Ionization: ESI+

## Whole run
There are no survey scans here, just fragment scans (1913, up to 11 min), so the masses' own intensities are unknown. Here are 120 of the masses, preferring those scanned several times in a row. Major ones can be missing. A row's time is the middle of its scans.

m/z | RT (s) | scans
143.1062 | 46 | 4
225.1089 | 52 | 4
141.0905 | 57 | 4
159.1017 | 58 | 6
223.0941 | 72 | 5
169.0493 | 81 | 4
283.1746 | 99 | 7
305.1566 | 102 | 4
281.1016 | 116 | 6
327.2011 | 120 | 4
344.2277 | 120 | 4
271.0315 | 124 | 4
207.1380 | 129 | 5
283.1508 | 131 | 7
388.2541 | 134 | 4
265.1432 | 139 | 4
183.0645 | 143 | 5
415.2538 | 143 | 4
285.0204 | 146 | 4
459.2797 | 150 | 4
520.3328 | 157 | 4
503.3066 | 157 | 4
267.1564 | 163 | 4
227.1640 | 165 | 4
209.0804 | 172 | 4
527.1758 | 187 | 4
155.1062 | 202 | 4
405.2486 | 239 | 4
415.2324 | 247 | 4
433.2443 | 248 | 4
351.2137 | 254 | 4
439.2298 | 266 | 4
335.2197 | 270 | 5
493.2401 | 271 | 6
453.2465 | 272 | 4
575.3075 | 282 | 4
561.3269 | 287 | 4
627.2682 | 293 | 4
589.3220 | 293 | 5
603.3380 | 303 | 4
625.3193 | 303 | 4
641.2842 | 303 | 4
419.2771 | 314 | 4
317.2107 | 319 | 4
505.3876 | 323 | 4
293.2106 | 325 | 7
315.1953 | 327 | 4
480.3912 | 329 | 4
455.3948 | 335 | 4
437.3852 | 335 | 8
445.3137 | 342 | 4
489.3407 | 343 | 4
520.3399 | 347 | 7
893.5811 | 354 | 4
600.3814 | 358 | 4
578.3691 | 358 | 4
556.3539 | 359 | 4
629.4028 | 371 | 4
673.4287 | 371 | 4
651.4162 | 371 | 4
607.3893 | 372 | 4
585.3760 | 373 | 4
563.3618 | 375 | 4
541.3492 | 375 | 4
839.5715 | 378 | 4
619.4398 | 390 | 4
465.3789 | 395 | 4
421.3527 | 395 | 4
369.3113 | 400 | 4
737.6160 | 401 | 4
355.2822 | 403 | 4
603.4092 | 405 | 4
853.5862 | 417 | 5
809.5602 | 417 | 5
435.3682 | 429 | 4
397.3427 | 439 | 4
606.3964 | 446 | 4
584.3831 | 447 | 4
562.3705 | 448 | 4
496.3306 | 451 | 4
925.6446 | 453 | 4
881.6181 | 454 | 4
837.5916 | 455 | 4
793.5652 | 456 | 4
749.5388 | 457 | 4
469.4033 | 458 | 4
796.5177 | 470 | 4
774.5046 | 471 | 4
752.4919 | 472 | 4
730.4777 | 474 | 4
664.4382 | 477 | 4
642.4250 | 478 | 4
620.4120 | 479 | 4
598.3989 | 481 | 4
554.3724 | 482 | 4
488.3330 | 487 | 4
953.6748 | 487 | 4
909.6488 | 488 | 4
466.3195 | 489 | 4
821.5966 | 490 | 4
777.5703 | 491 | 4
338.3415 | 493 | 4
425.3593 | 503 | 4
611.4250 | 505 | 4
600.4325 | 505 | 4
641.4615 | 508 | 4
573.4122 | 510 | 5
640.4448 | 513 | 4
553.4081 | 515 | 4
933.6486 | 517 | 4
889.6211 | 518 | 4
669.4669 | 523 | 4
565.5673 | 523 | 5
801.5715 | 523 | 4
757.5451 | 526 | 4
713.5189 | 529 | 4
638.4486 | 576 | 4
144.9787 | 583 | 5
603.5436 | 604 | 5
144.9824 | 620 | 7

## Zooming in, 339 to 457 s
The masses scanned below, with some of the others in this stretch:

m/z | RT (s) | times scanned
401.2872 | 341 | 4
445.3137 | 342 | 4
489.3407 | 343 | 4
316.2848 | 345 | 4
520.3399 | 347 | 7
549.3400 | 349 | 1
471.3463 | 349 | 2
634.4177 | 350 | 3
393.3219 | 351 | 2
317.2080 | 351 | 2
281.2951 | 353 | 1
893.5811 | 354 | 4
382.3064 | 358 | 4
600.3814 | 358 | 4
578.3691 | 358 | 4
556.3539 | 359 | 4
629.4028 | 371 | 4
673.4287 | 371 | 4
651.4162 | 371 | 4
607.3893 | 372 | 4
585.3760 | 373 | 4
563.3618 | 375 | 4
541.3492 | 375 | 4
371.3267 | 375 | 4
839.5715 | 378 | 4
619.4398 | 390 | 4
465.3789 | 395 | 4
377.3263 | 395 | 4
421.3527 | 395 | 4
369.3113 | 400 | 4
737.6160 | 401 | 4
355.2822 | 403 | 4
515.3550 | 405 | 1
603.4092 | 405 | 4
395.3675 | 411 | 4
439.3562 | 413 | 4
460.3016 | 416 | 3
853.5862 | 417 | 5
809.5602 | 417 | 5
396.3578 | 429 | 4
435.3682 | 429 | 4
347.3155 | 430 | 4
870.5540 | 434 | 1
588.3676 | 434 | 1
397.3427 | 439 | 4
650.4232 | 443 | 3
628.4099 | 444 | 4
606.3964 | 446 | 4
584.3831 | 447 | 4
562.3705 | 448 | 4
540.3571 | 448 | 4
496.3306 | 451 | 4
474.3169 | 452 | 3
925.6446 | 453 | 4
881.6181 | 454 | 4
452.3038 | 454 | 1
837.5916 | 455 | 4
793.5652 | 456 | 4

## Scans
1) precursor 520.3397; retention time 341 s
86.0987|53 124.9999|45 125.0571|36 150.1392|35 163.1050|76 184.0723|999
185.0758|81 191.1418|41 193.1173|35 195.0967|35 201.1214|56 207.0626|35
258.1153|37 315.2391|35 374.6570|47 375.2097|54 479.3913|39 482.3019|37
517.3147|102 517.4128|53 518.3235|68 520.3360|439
A weak lead: LPC 18:2, C26H50NO7P, [M+H]+. Confidence 0.58.
Assigned peaks:
- m/z 520.3360 C26H51NO7P+ precursor
- m/z 191.1418 C13H19O+
- m/z 184.0723 C5H15NO4P+
- m/z 124.9999 C2H6O4P+

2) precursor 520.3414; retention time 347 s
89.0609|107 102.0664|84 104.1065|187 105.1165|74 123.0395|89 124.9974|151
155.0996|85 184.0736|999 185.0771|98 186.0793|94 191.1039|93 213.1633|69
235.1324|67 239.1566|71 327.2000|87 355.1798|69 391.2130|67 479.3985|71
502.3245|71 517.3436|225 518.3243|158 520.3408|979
Fragments are those of a lysophosphatidylcholine. Mass fits LPC 18:2, C26H50NO7P, as [M+H]+.
Assigned peaks:
- m/z 520.3408 C26H51NO7P+ precursor
- m/z 235.1324 C14H19O3+
- m/z 213.1633 C16H21+
- m/z 184.0736 C5H15NO4P+
- m/z 104.1065 C5H14NO+

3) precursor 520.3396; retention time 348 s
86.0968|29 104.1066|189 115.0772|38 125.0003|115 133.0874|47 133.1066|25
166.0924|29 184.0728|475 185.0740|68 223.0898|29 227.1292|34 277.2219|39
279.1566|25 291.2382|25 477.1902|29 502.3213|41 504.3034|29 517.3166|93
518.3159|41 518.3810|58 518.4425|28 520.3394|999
lysophosphatidylcholine; LPC 18:2; C26H50NO7P; [M+H]+.
Assigned peaks:
- m/z 520.3394 C26H51NO7P+ precursor
- m/z 184.0728 C5H15NO4P+
- m/z 125.0003 C2H6O4P+
- m/z 104.1066 C5H14NO+
- m/z 86.0968 C5H12N+

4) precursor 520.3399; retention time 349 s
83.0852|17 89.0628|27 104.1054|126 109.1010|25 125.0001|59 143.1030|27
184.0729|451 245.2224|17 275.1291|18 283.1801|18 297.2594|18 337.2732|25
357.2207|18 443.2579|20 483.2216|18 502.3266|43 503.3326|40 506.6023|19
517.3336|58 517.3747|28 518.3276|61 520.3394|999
[M+H]+ of LPC 18:2, C26H50NO7P (rule-based lipid annotation). Double-bond position and branching are not determined.
Assigned peaks:
- m/z 520.3394 C26H51NO7P+ precursor
- m/z 502.3266 C26H49NO6P+ (loss of H2O)
- m/z 337.2732 C21H37O3+
- m/z 184.0729 C5H15NO4P+
- m/z 125.0001 C2H6O4P+
- m/z 109.1010 C8H13+

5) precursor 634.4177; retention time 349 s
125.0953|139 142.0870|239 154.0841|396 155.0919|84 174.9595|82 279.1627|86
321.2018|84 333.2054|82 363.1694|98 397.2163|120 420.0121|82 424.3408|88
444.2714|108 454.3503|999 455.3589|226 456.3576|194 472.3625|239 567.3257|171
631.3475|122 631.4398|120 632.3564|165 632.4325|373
Precursor loses C6H10O5 to 472.3625. Low-mass fragments fit 155.0919 C6H11N4O+. No confident formula. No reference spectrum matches.

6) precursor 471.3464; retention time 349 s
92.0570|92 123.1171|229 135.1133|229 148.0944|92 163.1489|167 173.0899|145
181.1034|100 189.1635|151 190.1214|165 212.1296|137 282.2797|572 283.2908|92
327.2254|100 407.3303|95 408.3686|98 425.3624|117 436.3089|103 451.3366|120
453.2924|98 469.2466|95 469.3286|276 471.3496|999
Precursor loses H2O + NH3 to 436.3089, CH2O2 + H2O to 407.3303. Low-mass fragments fit 123.1171 C9H15+. No confident formula. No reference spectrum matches.

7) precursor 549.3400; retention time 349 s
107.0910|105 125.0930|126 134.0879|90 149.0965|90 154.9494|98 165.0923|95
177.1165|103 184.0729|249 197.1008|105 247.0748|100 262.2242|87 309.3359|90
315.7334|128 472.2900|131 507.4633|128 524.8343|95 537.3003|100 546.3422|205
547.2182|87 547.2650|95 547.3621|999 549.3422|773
Low-mass fragments fit 149.0965 C10H13O+. No confident formula. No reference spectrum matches.

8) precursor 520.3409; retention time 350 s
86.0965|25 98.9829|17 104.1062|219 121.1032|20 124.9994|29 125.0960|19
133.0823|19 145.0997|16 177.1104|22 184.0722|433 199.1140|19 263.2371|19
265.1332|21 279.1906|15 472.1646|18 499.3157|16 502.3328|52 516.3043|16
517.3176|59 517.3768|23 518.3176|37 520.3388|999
Level 3: LPC 18:2 | C26H50NO7P | [M+H]+.
Assigned peaks:
- m/z 520.3388 C26H51NO7P+ precursor
- m/z 263.2371 C18H31O+
- m/z 184.0722 C5H15NO4P+
- m/z 125.0960 C8H13O+
- m/z 124.9994 C2H6O4P+
- m/z 104.1062 C5H14NO+
- m/z 86.0965 C5H12N+

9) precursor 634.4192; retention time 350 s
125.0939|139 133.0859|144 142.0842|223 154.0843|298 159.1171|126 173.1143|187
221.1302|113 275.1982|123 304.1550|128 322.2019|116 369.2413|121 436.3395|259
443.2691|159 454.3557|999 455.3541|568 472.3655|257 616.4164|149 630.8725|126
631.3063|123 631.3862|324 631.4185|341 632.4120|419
Precursor loses C6H10O5 to 472.3655, C6H12O6 to 454.3557. Low-mass fragments fit 159.1171 C12H15+, 133.0859 C6H13O3+. No confident formula. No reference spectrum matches.

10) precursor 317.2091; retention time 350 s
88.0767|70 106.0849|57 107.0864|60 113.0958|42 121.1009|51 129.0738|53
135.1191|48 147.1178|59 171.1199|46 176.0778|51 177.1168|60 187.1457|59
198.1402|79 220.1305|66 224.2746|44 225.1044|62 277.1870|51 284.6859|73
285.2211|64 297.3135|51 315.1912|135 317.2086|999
Best ion formula, uncertain: C18H30NaO3+. This scan alone may not settle the call.

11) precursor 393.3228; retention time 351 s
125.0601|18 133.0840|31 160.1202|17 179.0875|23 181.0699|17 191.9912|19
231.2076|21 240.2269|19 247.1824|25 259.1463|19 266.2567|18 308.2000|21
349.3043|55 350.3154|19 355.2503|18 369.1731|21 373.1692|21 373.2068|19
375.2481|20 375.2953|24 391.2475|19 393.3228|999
Precursor loses HNCO to 350.3154. Low-mass fragments fit 125.0601 C7H9O2+. No confident formula. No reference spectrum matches.

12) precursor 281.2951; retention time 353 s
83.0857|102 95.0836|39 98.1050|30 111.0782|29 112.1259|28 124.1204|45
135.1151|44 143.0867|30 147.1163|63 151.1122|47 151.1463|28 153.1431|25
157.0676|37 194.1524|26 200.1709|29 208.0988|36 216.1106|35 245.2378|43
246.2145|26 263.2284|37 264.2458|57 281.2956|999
Low-mass fragments fit 83.0857 C6H11+. No confident formula. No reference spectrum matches.

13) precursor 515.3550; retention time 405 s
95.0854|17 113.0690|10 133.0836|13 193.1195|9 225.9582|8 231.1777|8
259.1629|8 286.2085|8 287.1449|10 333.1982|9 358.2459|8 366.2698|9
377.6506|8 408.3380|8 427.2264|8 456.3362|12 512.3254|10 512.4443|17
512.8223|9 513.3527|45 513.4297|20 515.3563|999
Best ion formula, uncertain: C26H52NaO8+. This scan alone may not settle the call.

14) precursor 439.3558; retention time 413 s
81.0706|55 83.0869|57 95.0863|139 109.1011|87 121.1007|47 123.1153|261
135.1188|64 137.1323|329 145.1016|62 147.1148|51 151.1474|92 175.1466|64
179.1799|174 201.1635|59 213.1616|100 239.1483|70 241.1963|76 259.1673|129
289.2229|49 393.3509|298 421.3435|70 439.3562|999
The ion is C30H47O2+. This scan alone may not settle the call. Confidence 0.98.
Structure candidates for C30H48O3 [M+H-H2O]+, most likely first:
- 0.32 Betulinic Acid, C=C(C)C1CCC2(C(=O)O)CCC3(C)C(CCC4C5(C)CCC(O)C(C)(C)C5CCC43C)C12
- 0.68 something else
Assigned peaks:
- m/z 439.3562 C30H47O2+ precursor
- m/z 393.3509 C29H45+ (loss of CH2O2)
- m/z 201.1635 C15H21+
- m/z 179.1799 C13H23+
- m/z 151.1474 C11H19+
- m/z 145.1016 C11H13+
- m/z 137.1323 C10H17+
- m/z 121.1007 C9H13+
- m/z 109.1011 C8H13+
- m/z 95.0863 C7H11+
- m/z 81.0706 C6H9+

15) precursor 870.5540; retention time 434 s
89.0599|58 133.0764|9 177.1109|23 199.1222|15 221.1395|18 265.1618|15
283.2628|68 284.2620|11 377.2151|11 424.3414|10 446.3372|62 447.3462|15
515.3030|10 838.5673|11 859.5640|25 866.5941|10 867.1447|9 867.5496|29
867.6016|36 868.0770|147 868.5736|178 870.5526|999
Low-mass fragments fit 133.0764 C8H9N2+, 89.0599 C4H9O2+. Possible markers: 89.0599 (polyethylene glycol unit). No confident formula. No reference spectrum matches.

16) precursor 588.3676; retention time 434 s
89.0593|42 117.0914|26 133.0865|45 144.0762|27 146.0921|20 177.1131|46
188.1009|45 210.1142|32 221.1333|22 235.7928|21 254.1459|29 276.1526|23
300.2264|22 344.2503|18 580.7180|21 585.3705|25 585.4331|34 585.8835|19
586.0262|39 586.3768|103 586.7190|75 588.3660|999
Low-mass fragments fit 146.0921 C5H12N3O2+, 144.0762 C5H10N3O2+, 133.0865 C6H13O3+, 117.0914 C6H13O2+, 89.0593 C4H9O2+. Possible markers: 133.0865 (polyethylene glycol unit), 89.0593 (polyethylene glycol unit). No confident formula. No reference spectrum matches.

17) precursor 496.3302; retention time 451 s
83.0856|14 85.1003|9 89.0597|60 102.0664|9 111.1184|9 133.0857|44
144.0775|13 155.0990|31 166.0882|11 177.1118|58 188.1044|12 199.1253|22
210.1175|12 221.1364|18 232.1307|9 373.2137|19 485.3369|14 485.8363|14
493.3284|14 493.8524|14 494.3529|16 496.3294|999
Low-mass fragments fit 133.0857 C6H13O3+, 89.0597 C4H9O2+, 83.0856 C6H11+. Possible markers: 133.0857 (polyethylene glycol unit), 89.0597 (polyethylene glycol unit). No confident formula. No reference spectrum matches.

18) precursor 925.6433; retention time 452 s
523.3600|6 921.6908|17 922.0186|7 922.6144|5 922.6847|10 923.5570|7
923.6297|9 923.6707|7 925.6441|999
Best ion formula, uncertain: C46H94NaO16+. This ion alone may not settle the call.

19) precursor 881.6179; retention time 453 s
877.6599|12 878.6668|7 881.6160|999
Best ion formula, uncertain: C44H90NaO15+. This ion alone may not settle the call.

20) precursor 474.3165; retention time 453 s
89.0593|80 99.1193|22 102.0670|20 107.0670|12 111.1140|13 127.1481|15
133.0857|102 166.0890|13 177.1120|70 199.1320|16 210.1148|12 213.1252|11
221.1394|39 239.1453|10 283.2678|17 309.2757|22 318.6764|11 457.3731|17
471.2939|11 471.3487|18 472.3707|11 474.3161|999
Low-mass fragments fit 133.0857 C6H13O3+, 127.1481 C9H19+, 89.0593 C4H9O2+. Possible markers: 133.0857 (polyethylene glycol unit), 89.0593 (polyethylene glycol unit). No confident formula. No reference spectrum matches.

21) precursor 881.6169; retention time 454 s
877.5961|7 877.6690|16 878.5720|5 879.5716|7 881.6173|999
The ion is C44H90NaO15+. This ion alone may not settle the call.

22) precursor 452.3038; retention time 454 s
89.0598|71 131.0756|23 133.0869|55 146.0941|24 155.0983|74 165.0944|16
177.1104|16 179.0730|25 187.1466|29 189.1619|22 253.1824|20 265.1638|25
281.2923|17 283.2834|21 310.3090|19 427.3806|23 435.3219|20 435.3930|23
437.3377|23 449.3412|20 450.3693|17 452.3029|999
Low-mass fragments fit 89.0598 C4H9O2+. Possible markers: 89.0598 (polyethylene glycol unit). No confident formula. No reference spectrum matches.

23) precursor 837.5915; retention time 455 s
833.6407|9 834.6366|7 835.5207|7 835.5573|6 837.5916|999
Best ion formula, uncertain: C42H86NaO14+. This ion alone may not settle the call.

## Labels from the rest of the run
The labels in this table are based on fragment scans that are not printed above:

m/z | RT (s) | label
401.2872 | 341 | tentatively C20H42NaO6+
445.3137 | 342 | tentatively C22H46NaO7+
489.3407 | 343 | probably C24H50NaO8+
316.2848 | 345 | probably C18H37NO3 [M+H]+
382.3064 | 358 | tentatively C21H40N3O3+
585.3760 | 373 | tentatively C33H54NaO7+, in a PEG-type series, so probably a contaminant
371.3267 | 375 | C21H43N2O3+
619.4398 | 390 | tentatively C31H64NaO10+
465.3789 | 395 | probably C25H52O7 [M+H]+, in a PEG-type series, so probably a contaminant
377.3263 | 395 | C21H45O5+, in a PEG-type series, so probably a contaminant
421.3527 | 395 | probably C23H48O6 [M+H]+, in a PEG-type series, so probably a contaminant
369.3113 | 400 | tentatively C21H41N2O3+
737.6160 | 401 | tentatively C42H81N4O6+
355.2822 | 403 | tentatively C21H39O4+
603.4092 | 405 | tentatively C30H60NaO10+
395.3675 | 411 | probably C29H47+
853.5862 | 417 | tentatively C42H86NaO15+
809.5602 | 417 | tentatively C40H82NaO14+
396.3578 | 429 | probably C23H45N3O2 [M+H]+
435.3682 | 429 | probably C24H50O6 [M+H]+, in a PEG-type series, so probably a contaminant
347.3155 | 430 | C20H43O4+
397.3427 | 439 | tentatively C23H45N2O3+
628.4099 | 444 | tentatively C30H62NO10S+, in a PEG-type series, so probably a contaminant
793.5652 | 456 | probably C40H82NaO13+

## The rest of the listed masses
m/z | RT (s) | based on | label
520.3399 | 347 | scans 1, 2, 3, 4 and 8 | LPC 18:2, C26H50NO7P [M+H]+
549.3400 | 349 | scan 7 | unknown
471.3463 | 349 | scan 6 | unknown
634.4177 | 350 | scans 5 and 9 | unknown
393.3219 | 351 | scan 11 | unknown
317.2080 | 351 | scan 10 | tentatively C18H30NaO3+
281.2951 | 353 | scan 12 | unknown
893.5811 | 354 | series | probably an ethoxylated polymer, one of a series 44.026 Da apart in neutral mass
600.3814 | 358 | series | probably an ethoxylated polymer, one of a series 44.026 Da apart in neutral mass
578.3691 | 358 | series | probably an ethoxylated polymer, one of a series 44.026 Da apart in neutral mass
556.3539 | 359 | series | probably an ethoxylated polymer, one of a series 44.026 Da apart in neutral mass
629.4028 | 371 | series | probably an ethoxylated polymer, one of a series 44.026 Da apart in neutral mass
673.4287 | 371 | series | probably an ethoxylated polymer, one of a series 44.026 Da apart in neutral mass
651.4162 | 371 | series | probably an ethoxylated polymer, one of a series 44.026 Da apart in neutral mass
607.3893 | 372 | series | probably an ethoxylated polymer, one of a series 44.026 Da apart in neutral mass
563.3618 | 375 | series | probably an ethoxylated polymer, one of a series 44.026 Da apart in neutral mass
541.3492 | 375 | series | probably an ethoxylated polymer, one of a series 44.026 Da apart in neutral mass
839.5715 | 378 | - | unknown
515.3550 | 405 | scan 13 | tentatively C26H52NaO8+
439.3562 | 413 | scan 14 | probably C30H47O2+
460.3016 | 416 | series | probably an ethoxylated polymer, one of a series 44.026 Da apart in neutral mass
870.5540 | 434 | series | probably an ethoxylated polymer, one of a series 44.026 Da apart in neutral mass
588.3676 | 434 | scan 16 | unknown
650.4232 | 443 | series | probably an ethoxylated polymer, one of a series 44.026 Da apart in neutral mass
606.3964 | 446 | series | probably an ethoxylated polymer, one of a series 44.026 Da apart in neutral mass
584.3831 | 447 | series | probably an ethoxylated polymer, one of a series 44.026 Da apart in neutral mass
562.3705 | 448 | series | probably an ethoxylated polymer, one of a series 44.026 Da apart in neutral mass
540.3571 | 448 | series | probably an ethoxylated polymer, one of a series 44.026 Da apart in neutral mass
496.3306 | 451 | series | probably an ethoxylated polymer, one of a series 44.026 Da apart in neutral mass
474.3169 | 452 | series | probably an ethoxylated polymer, one of a series 44.026 Da apart in neutral mass
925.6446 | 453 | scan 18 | tentatively C46H94NaO16+
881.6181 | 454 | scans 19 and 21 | tentatively C44H90NaO15+
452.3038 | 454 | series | probably an ethoxylated polymer, one of a series 44.026 Da apart in neutral mass
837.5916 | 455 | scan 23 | tentatively C42H86NaO14+